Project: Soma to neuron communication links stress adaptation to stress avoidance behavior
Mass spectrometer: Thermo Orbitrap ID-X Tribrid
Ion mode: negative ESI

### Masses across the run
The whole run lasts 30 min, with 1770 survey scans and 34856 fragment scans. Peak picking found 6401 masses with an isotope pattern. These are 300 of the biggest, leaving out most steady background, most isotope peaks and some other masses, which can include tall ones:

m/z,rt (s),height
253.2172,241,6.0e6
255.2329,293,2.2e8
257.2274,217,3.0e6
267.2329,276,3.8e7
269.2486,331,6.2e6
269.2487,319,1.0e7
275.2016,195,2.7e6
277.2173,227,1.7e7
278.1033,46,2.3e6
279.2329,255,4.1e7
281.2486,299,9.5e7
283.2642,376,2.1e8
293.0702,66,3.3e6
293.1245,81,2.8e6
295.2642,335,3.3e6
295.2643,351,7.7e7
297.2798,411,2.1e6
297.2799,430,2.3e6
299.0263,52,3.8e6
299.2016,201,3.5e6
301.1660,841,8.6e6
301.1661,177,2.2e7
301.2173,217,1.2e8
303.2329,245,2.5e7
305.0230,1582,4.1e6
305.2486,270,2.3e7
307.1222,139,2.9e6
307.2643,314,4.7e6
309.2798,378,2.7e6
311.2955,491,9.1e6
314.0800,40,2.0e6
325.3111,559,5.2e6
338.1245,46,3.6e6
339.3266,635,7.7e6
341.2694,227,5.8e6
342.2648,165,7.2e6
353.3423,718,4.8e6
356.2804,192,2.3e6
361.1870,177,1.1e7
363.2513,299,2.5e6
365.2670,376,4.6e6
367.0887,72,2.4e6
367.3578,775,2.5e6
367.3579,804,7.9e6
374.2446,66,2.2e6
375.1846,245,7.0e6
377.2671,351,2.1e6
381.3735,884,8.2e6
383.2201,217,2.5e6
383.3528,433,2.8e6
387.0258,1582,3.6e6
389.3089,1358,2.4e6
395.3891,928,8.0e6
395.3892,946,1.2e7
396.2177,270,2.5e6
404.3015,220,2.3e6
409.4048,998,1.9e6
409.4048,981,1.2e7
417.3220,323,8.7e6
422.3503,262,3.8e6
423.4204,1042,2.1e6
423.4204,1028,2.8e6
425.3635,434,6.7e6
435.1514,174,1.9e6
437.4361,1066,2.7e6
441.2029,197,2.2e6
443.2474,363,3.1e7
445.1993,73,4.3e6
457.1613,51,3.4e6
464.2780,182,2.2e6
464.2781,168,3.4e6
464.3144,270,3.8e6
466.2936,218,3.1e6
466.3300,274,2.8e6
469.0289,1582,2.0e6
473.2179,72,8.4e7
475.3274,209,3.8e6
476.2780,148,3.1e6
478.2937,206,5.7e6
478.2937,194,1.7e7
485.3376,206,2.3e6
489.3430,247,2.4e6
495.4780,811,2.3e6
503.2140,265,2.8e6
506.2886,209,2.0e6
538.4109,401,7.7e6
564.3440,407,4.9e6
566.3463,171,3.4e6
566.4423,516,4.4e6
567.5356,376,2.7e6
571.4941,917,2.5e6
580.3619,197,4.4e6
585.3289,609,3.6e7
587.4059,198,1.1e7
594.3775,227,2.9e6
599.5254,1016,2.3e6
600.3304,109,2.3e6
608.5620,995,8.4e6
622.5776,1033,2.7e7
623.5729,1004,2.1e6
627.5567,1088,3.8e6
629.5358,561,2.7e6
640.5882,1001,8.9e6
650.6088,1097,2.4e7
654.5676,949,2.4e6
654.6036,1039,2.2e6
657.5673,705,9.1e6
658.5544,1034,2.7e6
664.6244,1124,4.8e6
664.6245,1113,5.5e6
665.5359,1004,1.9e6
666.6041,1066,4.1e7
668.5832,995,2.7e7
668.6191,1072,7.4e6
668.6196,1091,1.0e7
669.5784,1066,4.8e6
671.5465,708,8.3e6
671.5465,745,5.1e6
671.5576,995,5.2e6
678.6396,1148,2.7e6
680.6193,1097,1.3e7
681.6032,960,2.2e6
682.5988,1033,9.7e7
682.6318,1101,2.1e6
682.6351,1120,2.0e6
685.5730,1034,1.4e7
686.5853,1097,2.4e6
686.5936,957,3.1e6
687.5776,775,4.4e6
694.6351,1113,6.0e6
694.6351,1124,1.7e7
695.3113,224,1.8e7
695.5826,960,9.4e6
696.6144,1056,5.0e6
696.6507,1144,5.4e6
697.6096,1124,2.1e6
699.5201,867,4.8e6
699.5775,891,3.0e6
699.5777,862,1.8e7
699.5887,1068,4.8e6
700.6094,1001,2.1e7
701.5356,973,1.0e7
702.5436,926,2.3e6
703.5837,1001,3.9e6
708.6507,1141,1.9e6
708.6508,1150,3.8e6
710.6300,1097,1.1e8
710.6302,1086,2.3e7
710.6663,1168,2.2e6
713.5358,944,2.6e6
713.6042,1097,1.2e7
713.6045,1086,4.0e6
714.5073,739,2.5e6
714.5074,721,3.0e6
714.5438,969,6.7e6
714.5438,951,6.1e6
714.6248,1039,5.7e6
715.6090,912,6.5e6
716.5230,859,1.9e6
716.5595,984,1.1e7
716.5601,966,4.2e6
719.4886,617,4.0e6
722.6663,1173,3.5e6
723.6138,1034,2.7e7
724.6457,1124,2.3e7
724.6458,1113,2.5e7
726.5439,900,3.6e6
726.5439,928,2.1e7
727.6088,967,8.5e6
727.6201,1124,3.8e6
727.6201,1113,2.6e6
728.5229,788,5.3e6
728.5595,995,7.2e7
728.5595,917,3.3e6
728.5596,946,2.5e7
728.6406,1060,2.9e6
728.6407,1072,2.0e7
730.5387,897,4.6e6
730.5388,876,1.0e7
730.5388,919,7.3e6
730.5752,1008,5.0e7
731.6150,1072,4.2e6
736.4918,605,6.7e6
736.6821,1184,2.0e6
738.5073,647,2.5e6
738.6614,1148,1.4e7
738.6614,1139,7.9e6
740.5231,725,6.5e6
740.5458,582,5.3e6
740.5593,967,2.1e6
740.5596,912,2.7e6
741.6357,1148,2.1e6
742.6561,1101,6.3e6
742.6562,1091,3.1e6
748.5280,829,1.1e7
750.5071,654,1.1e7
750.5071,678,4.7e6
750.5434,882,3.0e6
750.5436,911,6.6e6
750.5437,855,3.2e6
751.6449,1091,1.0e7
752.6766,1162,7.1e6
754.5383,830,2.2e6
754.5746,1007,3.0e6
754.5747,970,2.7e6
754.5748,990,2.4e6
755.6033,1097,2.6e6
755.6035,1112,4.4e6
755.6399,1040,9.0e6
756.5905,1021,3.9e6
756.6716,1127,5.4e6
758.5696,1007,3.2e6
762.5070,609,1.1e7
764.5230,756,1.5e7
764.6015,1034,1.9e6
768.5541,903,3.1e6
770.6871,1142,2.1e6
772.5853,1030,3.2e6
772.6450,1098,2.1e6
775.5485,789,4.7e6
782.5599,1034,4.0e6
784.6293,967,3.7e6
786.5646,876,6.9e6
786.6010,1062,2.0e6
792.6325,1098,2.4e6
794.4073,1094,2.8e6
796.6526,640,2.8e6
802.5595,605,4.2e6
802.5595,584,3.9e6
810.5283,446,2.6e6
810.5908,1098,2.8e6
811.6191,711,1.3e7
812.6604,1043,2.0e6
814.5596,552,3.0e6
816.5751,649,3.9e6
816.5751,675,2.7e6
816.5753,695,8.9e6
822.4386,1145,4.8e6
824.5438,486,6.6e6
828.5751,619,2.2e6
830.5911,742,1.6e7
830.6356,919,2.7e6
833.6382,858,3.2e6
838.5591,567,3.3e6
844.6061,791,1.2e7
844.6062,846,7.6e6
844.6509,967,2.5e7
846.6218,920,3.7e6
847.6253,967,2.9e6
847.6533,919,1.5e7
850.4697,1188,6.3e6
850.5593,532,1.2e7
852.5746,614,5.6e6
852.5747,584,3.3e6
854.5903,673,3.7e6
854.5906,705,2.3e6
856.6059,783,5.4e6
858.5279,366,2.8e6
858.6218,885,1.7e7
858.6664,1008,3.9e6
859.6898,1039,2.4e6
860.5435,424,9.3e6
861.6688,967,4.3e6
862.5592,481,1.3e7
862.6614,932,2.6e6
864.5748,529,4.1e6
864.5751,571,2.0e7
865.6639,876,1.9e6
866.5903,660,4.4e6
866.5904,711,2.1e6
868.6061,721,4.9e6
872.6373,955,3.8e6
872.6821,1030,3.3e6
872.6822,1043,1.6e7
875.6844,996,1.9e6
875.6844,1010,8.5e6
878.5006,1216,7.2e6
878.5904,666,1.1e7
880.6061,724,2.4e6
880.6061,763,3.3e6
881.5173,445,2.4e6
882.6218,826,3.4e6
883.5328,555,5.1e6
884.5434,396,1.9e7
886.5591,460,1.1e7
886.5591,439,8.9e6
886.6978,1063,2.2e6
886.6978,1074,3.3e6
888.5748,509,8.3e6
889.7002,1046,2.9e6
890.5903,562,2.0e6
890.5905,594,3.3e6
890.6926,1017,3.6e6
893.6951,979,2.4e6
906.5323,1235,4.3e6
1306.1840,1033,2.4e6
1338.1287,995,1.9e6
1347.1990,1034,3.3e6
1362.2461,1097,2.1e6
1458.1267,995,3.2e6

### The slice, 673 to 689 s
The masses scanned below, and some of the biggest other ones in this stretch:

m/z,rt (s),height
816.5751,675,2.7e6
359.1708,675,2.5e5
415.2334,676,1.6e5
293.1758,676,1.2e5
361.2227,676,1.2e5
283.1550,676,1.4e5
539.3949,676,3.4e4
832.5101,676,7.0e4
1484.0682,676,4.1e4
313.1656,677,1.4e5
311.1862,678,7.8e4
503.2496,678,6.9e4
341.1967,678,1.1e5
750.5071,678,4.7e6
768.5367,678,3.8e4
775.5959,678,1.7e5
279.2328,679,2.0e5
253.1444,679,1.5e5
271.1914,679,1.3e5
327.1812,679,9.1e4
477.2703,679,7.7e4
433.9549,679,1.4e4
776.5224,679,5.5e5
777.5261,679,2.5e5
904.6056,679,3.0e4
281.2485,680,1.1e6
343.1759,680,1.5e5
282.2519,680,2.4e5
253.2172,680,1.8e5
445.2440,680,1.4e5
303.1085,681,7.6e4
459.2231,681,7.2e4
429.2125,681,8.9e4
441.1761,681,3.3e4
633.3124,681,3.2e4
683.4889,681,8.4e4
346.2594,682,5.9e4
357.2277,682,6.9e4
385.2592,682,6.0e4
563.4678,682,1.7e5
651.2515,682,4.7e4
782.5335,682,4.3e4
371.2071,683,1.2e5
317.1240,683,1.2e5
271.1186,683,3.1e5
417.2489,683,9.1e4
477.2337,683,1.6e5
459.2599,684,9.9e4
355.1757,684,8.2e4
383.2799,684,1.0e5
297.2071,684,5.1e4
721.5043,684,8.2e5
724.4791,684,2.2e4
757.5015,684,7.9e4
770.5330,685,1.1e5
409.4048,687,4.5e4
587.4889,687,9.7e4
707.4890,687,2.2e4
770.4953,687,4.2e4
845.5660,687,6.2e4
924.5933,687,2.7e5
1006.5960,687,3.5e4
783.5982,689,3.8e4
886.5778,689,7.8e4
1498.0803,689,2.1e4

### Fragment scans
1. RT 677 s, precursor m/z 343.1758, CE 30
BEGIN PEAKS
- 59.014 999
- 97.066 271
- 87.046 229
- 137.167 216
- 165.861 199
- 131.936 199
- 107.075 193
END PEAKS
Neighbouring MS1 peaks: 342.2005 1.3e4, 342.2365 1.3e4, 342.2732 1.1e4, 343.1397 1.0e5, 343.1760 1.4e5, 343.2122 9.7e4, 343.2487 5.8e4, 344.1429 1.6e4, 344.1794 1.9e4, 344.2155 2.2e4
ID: Best ion formula, uncertain: C17H27O7-. (p = 0.88) The spectrum may be mixed.
Fragment ions:
  97.066 C6H9O-
  87.046 C4H7O2-
  59.014 C2H3O2-

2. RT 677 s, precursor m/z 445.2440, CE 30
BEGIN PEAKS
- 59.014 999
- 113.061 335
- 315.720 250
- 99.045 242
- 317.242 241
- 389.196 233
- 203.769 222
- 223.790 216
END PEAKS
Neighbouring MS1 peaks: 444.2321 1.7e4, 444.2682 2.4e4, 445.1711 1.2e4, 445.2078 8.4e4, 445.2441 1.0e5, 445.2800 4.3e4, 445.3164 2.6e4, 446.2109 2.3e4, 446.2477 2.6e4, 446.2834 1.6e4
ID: Best ion formula, uncertain: C22H37O9-. A better scan would help confirm this. (p = 0.74) The spectrum may be mixed.
Fragment ions:
  113.061 C6H9O2-
  99.045 C5H7O2-
  59.014 C2H3O2-

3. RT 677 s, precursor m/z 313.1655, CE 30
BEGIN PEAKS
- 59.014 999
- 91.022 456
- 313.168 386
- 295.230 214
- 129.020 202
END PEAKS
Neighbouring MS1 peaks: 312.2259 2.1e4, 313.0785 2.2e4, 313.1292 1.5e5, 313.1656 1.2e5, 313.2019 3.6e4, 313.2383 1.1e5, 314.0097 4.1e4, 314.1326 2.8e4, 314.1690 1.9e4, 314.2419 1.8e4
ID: Best ion formula, uncertain: C16H25O6-. (p = 0.71) The spectrum may be mixed.
Fragment ions:
  313.168 C16H25O6- precursor
  129.020 C5H5O4-
  59.014 C2H3O2-

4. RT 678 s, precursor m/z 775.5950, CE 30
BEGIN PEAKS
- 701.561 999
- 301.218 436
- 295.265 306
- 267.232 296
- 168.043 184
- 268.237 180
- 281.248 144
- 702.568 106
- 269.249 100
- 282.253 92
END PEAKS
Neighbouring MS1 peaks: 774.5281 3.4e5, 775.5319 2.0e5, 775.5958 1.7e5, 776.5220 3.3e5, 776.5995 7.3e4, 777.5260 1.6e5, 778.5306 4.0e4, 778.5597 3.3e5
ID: [M+CH3COO]- of SM 35:1;O2, C40H81N2O6P. (p = 0.95).
Fragment ions:
  701.561 C39H78N2O6P- (C3H6O2 lost)
  301.218 C20H29O2-
  295.265 C19H35O2-
  269.249 C17H33O2-
  267.232 C17H31O2-
  168.043 C4H11NO4P-

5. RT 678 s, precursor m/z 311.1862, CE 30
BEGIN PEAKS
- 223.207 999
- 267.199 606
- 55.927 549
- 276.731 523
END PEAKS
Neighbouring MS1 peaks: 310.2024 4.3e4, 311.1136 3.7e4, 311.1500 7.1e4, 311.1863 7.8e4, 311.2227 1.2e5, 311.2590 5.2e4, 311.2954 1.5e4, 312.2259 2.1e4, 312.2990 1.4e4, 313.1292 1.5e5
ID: Ion formula C17H27O5-; adduct and structure open. The spectrum may be mixed.

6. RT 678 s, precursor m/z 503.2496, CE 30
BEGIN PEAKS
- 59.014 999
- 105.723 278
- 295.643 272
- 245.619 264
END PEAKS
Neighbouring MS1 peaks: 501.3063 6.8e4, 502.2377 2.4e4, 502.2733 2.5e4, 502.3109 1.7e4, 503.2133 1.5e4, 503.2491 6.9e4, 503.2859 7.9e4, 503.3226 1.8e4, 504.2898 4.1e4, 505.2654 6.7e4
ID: Best ion formula, uncertain: C24H39O11-. Another ion of the same compound would help confirm this. (p = 0.73) The spectrum may be mixed.
Fragment ions:
  59.014 C2H3O2-

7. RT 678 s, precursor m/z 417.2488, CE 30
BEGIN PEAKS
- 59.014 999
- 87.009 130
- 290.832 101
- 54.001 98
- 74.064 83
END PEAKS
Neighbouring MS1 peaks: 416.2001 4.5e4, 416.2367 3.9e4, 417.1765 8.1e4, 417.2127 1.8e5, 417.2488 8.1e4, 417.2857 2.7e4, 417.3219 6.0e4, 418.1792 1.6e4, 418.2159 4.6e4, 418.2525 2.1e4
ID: Best ion formula, uncertain: C21H37O8-. (p = 0.76) The spectrum may be mixed.
Fragment ions:
  87.009 C3H3O3-
  59.014 C2H3O2-

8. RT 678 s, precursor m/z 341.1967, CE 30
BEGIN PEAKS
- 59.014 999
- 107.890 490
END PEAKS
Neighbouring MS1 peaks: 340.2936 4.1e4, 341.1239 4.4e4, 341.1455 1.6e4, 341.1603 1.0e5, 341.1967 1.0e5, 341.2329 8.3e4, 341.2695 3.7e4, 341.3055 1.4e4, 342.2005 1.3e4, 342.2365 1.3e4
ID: Ion formula C18H29O6-; adduct and structure open. A better scan would help confirm this. (p = 0.97) The spectrum may be mixed.
Fragment ions:
  59.014 C2H3O2-

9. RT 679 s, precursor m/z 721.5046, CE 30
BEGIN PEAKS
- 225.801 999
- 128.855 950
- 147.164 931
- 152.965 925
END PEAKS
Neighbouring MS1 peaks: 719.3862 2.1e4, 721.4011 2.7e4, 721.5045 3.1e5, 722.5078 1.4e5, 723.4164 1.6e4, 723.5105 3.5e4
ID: Best ion formula, uncertain: C45H69O7-. A better scan would help confirm this. Much of the strong signal is not assigned to this ion.

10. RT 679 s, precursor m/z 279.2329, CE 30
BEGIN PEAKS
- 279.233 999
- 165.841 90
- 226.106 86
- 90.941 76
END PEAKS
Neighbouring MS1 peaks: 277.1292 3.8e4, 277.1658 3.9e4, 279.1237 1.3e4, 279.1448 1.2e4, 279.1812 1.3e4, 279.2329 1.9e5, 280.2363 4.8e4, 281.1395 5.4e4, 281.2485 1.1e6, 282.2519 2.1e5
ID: Best ion formula, uncertain: C18H31O2-. A better scan would help confirm this.

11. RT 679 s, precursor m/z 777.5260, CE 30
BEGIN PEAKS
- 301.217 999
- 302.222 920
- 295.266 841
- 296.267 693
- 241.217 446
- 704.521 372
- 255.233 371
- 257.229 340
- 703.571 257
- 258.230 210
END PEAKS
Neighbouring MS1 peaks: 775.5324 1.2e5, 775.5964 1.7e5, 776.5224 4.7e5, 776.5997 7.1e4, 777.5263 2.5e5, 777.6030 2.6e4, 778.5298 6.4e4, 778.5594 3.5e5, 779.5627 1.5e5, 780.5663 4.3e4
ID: Ion formula C44H75NO8P-; adduct and structure open. The selected precursor is its M+1 isotope peak.

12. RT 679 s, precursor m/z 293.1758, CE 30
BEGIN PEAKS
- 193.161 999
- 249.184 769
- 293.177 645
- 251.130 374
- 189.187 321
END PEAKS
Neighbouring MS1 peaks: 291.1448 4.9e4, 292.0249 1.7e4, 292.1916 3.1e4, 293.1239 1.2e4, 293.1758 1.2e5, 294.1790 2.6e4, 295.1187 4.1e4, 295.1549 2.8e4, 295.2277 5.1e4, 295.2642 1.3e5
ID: Likely formula C17H26O4 ([M-H]-, ion C17H25O4-).

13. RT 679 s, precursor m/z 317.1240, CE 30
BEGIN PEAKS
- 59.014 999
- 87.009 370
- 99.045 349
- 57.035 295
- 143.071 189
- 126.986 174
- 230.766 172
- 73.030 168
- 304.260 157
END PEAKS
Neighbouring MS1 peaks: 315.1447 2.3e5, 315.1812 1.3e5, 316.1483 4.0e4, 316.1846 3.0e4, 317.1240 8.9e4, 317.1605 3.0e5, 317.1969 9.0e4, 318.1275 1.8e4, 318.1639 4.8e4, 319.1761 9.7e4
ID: Ion formula C14H21O8-; adduct and structure open. (p = 0.94).
Fragment ions:
  143.071 C7H11O3-
  99.045 C5H7O2-
  87.009 C3H3O3-
  73.030 C3H5O2-
  59.014 C2H3O2-
  57.035 C3H5O-

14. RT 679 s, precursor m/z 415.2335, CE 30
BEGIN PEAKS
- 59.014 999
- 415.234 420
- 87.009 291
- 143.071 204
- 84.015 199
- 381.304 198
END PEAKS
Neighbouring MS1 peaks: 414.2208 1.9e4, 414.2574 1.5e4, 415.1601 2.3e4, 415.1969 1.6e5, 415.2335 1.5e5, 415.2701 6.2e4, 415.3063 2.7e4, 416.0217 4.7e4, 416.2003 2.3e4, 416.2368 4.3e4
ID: Best ion formula, uncertain: C21H35O8-. (p = 0.86) The spectrum may be mixed.
Fragment ions:
  415.234 C21H35O8- precursor
  143.071 C7H11O3-
  87.009 C3H3O3-
  59.014 C2H3O2-

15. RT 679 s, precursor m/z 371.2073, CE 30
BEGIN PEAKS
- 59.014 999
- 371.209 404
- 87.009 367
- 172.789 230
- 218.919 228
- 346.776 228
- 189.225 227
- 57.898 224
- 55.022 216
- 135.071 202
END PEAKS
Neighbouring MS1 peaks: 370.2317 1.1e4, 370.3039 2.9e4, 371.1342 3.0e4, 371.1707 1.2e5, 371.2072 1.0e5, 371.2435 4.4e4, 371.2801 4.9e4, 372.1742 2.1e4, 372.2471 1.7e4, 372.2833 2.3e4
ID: Best ion formula, uncertain: C19H31O7-. The spectrum may be mixed.

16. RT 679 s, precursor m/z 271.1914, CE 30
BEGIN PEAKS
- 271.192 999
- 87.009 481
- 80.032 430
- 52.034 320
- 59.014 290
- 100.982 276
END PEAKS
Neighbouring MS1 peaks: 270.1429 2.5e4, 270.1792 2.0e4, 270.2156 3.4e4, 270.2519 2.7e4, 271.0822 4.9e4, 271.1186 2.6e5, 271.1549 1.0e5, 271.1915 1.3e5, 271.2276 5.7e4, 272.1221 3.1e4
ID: Best ion formula, uncertain: C15H27O4-. The spectrum may be mixed.

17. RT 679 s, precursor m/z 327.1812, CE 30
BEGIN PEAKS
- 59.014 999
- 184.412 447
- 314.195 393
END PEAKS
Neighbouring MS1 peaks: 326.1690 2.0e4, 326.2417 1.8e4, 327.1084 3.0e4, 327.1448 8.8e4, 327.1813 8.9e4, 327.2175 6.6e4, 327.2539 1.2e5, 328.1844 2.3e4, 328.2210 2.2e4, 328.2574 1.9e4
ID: Ion formula C17H27O6-; adduct and structure open. A better scan would help confirm this. (p = 0.96) The spectrum may be mixed.
Fragment ions:
  59.014 C2H3O2-

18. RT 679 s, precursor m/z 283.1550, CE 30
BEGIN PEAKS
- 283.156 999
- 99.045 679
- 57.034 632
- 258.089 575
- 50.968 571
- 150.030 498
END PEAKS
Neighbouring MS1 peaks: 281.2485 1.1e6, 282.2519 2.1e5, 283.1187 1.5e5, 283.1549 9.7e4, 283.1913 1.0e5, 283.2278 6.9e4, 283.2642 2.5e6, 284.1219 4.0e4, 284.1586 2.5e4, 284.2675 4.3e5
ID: Best ion formula, uncertain: C15H23O5-. The spectrum may be mixed.

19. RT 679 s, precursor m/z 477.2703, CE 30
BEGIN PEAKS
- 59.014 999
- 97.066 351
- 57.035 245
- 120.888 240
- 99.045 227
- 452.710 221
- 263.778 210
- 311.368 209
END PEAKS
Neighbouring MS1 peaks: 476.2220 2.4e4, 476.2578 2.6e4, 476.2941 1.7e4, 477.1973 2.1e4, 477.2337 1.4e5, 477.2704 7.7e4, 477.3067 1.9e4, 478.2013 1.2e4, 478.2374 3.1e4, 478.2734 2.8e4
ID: Best ion formula, uncertain: C23H41O10-. Another ion of the same compound would help confirm this. (p = 0.72) The spectrum may be mixed.
Fragment ions:
  99.045 C5H7O2-
  97.066 C6H9O-
  59.014 C2H3O2-
  57.035 C3H5O-

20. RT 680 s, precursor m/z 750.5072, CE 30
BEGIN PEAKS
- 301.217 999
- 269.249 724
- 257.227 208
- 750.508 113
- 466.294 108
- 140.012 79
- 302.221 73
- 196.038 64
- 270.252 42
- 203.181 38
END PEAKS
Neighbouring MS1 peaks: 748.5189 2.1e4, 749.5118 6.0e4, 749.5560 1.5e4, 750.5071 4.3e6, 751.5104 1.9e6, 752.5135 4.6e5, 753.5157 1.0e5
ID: Fragments are those of a phosphatidylethanolamine. Mass fits PE 17:0_20:5, C42H74NO8P, as [M-H]-. Chain lengths come from the fragments; sn-positions and double-bond positions are open.
Fragment ions:
  750.508 C42H73NO8P- precursor
  466.294 C22H45NO7P-
  301.217 C20H29O2-
  269.249 C17H33O2-
  257.227 C19H29-
  196.038 C5H11NO5P-
  140.012 C2H7NO4P-

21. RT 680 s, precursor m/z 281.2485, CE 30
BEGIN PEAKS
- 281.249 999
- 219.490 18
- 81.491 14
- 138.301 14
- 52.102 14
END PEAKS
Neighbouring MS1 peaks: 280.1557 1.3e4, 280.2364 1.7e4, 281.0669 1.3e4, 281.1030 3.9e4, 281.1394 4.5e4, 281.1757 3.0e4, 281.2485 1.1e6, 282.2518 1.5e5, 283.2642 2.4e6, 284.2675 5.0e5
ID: Best ion formula, uncertain: C18H33O2-. A better scan would help confirm this.

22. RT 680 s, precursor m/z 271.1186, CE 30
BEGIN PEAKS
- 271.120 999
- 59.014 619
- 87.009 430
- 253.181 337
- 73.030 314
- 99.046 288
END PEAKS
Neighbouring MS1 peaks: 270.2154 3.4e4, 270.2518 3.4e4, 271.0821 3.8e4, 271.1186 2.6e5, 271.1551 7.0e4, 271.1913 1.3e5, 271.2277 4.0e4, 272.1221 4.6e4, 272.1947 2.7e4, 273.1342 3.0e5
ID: Best ion formula, uncertain: C13H19O6-. (p = 0.85) The spectrum may be mixed.
Fragment ions:
  271.120 C13H19O6- precursor
  99.046 C5H7O2-
  87.009 C3H3O3-
  73.030 C3H5O2-
  59.014 C2H3O2-

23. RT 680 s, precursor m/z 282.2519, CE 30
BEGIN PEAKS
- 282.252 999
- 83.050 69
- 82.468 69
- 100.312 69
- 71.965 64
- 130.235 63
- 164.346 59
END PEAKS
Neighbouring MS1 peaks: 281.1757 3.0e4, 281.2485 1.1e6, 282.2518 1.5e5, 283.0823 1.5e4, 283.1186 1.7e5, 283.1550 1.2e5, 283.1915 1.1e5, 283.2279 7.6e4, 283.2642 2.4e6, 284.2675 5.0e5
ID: Best ion formula, uncertain: C18H33O2-. The selected precursor is its M+1 isotope peak.

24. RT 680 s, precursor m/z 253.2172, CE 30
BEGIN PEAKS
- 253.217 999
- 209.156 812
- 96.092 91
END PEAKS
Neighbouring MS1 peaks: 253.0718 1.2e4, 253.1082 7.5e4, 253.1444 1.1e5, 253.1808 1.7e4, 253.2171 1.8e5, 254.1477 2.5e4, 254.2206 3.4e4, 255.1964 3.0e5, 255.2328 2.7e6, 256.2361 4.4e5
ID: Likely formula C16H30O2 ([M-H]-, ion C16H29O2-). A better scan would help confirm this. (p = 0.72) The spectrum may be mixed.
Fragment ions:
  253.217 C16H29O2- precursor
  209.156 C13H21O2- (C3H8 lost)

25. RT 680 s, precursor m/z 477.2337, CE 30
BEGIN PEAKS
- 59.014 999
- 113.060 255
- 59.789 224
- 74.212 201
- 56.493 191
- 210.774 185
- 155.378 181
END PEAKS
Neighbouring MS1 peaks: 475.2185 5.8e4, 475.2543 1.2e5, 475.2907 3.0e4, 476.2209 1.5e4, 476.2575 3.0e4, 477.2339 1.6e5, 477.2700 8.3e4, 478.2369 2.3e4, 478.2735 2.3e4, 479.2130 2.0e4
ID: Best ion formula, uncertain: C22H37O11-. (p = 0.71).
Fragment ions:
  113.060 C6H9O2-
  59.014 C2H3O2-

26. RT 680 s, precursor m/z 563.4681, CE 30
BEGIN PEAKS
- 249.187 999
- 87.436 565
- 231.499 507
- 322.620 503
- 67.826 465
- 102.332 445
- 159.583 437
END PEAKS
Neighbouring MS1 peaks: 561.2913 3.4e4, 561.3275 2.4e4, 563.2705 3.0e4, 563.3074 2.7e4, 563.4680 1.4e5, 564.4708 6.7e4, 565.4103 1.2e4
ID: Best ion formula, uncertain: C35H63O5-. A better scan would help confirm this. Much of the strong signal is not assigned to this ion.

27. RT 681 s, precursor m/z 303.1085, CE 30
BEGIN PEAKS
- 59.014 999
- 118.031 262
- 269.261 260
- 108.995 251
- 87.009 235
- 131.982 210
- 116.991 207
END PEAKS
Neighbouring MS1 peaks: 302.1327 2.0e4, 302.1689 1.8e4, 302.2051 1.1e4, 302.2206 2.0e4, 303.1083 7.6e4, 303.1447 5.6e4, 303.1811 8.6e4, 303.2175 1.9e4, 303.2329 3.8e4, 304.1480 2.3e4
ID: Ion formula C13H19O8-; adduct and structure open. A better scan would help confirm this. (p = 0.91) The spectrum may be mixed.
Fragment ions:
  87.009 C3H3O3-
  59.014 C2H3O2-

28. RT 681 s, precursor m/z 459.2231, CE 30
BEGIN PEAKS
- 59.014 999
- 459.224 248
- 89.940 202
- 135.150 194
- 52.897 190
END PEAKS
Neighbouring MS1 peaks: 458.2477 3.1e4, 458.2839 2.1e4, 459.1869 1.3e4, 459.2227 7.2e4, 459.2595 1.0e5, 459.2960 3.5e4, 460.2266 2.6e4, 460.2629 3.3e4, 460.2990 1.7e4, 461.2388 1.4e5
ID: Best ion formula, uncertain: C22H35O10-. A better scan would help confirm this. (p = 0.74) The spectrum may be mixed.
Fragment ions:
  459.224 C22H35O10- precursor
  59.014 C2H3O2-

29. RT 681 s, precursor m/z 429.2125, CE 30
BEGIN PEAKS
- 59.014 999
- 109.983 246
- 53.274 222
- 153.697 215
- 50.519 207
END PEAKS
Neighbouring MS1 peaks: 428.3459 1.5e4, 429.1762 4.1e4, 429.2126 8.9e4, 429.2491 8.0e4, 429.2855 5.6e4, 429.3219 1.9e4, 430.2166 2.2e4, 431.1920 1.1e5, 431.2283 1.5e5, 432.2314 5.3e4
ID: Ion formula C21H33O9-; adduct and structure open. A better scan would help confirm this. (p = 0.93) The spectrum may be mixed.
Fragment ions:
  59.014 C2H3O2-

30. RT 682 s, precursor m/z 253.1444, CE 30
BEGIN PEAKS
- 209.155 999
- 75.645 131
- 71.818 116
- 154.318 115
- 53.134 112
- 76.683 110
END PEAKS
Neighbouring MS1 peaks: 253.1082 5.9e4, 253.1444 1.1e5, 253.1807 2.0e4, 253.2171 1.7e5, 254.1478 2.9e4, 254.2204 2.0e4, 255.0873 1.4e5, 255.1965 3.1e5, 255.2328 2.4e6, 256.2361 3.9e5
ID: Likely formula C14H22O4 ([M-H]-, ion C14H21O4-). A better scan would help confirm this. (p = 0.92) The spectrum may be mixed.
Possible structures for C14H22O4 [M-H]- (probability):
  C=C1C(=O)OC(CCCCCCCC)C1C(=O)O (29%)
  2-hexyl-5-oxo-4-propan-2-ylideneoxolane-3-carboxylic acid, CCCCCCC1OC(=O)C(=C(C)C)C1C(=O)O (12%)
  4-methyl-2-octyl-5-oxo-2H-furan-3-carboxylic acid, CCCCCCCCC1OC(=O)C(C)=C1C(=O)O (5%)
  other (54%)
Fragment ions:
  209.155 C13H21O2- (CO2 lost)

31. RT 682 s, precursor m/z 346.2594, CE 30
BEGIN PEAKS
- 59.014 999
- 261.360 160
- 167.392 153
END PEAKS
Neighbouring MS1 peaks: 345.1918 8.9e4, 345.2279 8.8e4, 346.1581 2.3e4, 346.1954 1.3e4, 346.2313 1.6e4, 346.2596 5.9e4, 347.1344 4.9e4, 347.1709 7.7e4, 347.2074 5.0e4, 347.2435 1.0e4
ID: Ion formula C18H36NO5-; adduct and structure open. A better scan would help confirm this. (p = 0.95).
Fragment ions:
  59.014 C2H3O2-

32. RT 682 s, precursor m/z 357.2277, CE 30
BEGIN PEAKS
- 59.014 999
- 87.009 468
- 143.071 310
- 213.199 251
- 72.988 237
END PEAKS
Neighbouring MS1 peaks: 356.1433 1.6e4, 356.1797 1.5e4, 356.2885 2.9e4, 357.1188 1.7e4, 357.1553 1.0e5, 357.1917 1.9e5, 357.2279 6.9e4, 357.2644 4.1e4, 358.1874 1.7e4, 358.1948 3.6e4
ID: Best ion formula, uncertain: C19H33O6-. (p = 0.87) The spectrum may be mixed.
Fragment ions:
  143.071 C7H11O3-
  87.009 C3H3O3-
  59.014 C2H3O2-

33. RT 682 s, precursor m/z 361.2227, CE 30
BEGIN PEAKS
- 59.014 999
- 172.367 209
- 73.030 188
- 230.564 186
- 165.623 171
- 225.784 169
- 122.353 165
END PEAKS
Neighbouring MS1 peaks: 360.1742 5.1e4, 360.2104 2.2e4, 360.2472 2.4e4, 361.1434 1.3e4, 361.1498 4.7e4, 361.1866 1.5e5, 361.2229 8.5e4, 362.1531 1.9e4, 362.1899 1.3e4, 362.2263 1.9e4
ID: Ion formula C18H33O7-; adduct and structure open. (p = 0.92) The spectrum may be mixed.
Fragment ions:
  73.030 C3H5O2-
  59.014 C2H3O2-

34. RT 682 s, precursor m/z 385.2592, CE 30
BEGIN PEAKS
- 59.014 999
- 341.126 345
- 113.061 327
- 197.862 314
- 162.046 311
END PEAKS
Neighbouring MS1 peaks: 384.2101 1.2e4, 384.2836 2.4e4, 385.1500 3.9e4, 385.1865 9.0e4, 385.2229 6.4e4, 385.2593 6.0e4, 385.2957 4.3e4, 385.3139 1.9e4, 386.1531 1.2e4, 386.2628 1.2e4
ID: Ion formula C21H37O6-; adduct and structure open. (p = 0.92).
Fragment ions:
  113.061 C6H9O2-
  59.014 C2H3O2-

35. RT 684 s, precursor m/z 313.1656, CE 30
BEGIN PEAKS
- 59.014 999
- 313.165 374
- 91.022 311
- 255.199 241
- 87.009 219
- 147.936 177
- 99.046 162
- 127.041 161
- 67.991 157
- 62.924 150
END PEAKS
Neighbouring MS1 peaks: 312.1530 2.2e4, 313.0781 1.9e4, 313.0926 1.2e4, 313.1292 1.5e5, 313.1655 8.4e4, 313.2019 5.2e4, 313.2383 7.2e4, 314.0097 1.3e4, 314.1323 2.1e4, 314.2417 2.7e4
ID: Best ion formula, uncertain: C16H25O6-. A better scan would help confirm this. (p = 0.86) The spectrum may be mixed.
Fragment ions:
  313.165 C16H25O6- precursor
  127.041 C6H7O3-
  99.046 C5H7O2-
  87.009 C3H3O3-
  67.991 C3O2-•
  59.014 C2H3O2-

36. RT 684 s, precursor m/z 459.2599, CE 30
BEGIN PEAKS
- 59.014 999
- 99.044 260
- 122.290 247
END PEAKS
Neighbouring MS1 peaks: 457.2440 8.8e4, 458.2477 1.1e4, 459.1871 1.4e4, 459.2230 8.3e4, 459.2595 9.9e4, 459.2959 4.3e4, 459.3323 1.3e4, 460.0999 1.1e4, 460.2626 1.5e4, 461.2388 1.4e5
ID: Best ion formula, uncertain: C23H39O9-. A better scan would help confirm this. (p = 0.83) The spectrum may be mixed.
Fragment ions:
  99.044 C5H7O2-
  59.014 C2H3O2-

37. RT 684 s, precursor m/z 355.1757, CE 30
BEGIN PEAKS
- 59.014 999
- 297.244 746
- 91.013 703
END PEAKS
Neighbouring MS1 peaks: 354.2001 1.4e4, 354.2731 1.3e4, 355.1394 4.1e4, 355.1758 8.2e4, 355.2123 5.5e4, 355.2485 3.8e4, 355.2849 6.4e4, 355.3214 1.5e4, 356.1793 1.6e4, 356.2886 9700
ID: Best ion formula, uncertain: C18H27O7-. A better scan would help confirm this. The spectrum may be mixed.

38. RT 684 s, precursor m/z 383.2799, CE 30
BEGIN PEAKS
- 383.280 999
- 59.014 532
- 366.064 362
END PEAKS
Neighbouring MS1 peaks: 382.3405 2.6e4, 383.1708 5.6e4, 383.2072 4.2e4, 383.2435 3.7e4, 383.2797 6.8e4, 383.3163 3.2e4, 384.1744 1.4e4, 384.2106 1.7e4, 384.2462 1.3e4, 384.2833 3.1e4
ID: Best ion formula, uncertain: C22H39O5-. A better scan would help confirm this. (p = 0.83) The spectrum may be mixed.
Fragment ions:
  383.280 C22H39O5- precursor
  59.014 C2H3O2-

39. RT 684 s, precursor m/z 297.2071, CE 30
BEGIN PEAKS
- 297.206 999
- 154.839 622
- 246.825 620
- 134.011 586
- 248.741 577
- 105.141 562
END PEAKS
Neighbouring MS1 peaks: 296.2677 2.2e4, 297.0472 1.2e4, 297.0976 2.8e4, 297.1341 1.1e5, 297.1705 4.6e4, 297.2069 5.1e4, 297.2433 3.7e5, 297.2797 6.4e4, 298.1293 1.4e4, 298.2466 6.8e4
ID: Ion formula C17H29O4-; adduct and structure open. Another ion of the same compound would help confirm this. The spectrum may be mixed.

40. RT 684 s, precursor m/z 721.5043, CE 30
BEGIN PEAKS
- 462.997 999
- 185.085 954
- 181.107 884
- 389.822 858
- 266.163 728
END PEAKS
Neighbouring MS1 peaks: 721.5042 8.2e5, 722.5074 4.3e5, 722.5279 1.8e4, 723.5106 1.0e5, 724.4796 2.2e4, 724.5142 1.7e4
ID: Best ion formula, uncertain: C45H69O7-. A better scan would help confirm this. Much of the strong signal is not assigned to this ion.

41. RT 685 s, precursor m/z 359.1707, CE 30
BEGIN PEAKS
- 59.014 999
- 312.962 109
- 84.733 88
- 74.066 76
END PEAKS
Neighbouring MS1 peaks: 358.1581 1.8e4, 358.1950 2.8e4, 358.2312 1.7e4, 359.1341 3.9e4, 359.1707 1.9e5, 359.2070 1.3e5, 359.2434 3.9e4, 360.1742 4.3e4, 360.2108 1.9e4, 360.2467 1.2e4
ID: Ion formula C17H27O8-; adduct and structure open. (p = 0.90) The spectrum may be mixed.
Fragment ions:
  59.014 C2H3O2-

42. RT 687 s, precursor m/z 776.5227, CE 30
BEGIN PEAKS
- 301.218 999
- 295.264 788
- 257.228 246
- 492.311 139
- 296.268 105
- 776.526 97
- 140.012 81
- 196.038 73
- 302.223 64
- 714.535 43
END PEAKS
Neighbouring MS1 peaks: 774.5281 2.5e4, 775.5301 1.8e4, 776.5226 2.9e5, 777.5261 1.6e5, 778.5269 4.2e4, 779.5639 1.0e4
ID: phosphatidylethanolamine; PE 19:1_20:5; C44H76NO8P; [M-H]-. Chain lengths come from the fragments; sn-positions and double-bond positions are open.
Fragment ions:
  776.526 C44H75NO8P- precursor
  492.311 C24H47NO7P-
  301.218 C20H29O2-
  295.264 C19H35O2-
  257.228 C19H29-
  196.038 C5H11NO5P-
  140.012 C2H7NO4P-

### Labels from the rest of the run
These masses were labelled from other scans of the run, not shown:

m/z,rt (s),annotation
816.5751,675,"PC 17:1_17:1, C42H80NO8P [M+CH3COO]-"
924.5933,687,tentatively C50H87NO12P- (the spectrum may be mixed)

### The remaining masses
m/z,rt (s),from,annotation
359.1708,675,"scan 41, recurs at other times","C17H27O8- (the spectrum may be mixed) (perhaps background, or a peak's tail)"
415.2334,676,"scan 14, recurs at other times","tentatively C21H35O8- (the spectrum may be mixed) (perhaps background, or a peak's tail)"
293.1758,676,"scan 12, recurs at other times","probably C17H26O4 [M-H]- (perhaps background, or a peak's tail)"
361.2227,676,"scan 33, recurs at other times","C18H33O7- (the spectrum may be mixed) (perhaps background, or a peak's tail)"
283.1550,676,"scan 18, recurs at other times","tentatively C15H23O5- (the spectrum may be mixed) (perhaps background, or a peak's tail)"
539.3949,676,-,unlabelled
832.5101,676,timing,probably [M-H+CH3COONa]- of the molecule that gives 750.5071 (PE 17:0_20:5)
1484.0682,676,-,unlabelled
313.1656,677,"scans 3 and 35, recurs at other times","tentatively C16H25O6- (the spectrum may be mixed) (perhaps background, or a peak's tail)"
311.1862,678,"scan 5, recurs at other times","probably C17H27O5- (the spectrum may be mixed) (perhaps background, or a peak's tail)"
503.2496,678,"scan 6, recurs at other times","tentatively C24H39O11- (the spectrum may be mixed) (perhaps background, or a peak's tail)"
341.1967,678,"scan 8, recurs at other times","probably C18H29O6- (the spectrum may be mixed) (perhaps background, or a peak's tail)"
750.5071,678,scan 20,"PE 17:0_20:5, C42H74NO8P [M-H]-"
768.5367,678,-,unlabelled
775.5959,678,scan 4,"SM 35:1;O2, C40H81N2O6P [M+CH3COO]-"
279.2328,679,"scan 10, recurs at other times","tentatively C18H31O2- (perhaps background, or a peak's tail)"
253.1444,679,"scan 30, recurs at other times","probably C14H22O4 [M-H]- (the spectrum may be mixed) (perhaps background, or a peak's tail)"
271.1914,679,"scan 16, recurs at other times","tentatively C15H27O4- (the spectrum may be mixed) (perhaps background, or a peak's tail)"
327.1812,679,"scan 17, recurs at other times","probably C17H27O6- (the spectrum may be mixed) (perhaps background, or a peak's tail)"
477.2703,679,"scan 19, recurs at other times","tentatively C23H41O10- (the spectrum may be mixed) (perhaps background, or a peak's tail)"
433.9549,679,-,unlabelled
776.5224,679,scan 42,"PE 19:1_20:5, C44H76NO8P [M-H]-"
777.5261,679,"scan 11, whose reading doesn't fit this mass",unlabelled
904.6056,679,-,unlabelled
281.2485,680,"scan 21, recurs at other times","tentatively C18H33O2- (perhaps background, or a peak's tail)"
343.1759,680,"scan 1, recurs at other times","tentatively C17H27O7- (the spectrum may be mixed) (perhaps background, or a peak's tail)"
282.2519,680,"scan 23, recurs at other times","perhaps an isotope peak of C18H33O2- (perhaps background, or a peak's tail)"
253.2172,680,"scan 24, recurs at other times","probably C16H30O2 [M-H]- (the spectrum may be mixed) (perhaps background, or a peak's tail)"
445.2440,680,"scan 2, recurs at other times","tentatively C22H37O9- (the spectrum may be mixed) (perhaps background, or a peak's tail)"
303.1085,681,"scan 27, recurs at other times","probably C13H19O8- (the spectrum may be mixed) (perhaps background, or a peak's tail)"
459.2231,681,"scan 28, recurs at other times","tentatively C22H35O10- (the spectrum may be mixed) (perhaps background, or a peak's tail)"
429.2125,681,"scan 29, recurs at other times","probably C21H33O9- (the spectrum may be mixed) (perhaps background, or a peak's tail)"
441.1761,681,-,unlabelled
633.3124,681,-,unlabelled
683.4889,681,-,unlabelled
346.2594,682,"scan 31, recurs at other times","probably C18H36NO5- (perhaps background, or a peak's tail)"
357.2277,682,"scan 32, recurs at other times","tentatively C19H33O6- (the spectrum may be mixed) (perhaps background, or a peak's tail)"
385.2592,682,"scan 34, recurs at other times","C21H37O6- (perhaps background, or a peak's tail)"
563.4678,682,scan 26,tentatively C35H63O5- (the spectrum may be mixed)
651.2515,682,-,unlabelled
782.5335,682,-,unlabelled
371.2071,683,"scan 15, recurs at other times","tentatively C19H31O7- (the spectrum may be mixed) (perhaps background, or a peak's tail)"
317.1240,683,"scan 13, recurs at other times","C14H21O8- (perhaps background, or a peak's tail)"
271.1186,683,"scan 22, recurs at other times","tentatively C13H19O6- (the spectrum may be mixed) (perhaps background, or a peak's tail)"
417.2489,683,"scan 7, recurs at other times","tentatively C21H37O8- (the spectrum may be mixed) (perhaps background, or a peak's tail)"
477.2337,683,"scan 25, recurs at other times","tentatively C22H37O11- (perhaps background, or a peak's tail)"
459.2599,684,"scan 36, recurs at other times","tentatively C23H39O9- (the spectrum may be mixed) (perhaps background, or a peak's tail)"
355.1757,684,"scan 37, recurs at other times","tentatively C18H27O7- (the spectrum may be mixed) (perhaps background, or a peak's tail)"
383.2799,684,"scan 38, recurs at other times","tentatively C22H39O5- (the spectrum may be mixed) (perhaps background, or a peak's tail)"
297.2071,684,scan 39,probably C17H29O4- (the spectrum may be mixed)
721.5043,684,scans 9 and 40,"tentatively C45H69O7- (the spectrum may be mixed), which with 707.4890 and 724.4791 fits [M+CH3COO]- of C43H66O5"
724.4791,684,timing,probably [M+NO3]- of the molecule that gives 721.5043 (tentatively C43H66O5)
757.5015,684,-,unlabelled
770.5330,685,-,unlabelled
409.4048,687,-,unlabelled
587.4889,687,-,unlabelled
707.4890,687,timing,probably [M+HCOO]- of the molecule that gives 721.5043 (tentatively C43H66O5)
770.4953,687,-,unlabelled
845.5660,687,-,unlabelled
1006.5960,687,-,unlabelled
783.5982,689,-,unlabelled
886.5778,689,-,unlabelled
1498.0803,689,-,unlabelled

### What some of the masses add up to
- At 678 s, 2 masses probably come from one molecule, PE 17:0_20:5 (C42H74NO8P): 750.5071 [M-H]- and 832.5101 [M-H+CH3COONa]-.
- At 684 s, 3 masses probably come from one molecule, C43H66O5: 721.5043 [M+CH3COO]-, 707.4890 [M+HCOO]- and 724.4791 [M+NO3]-.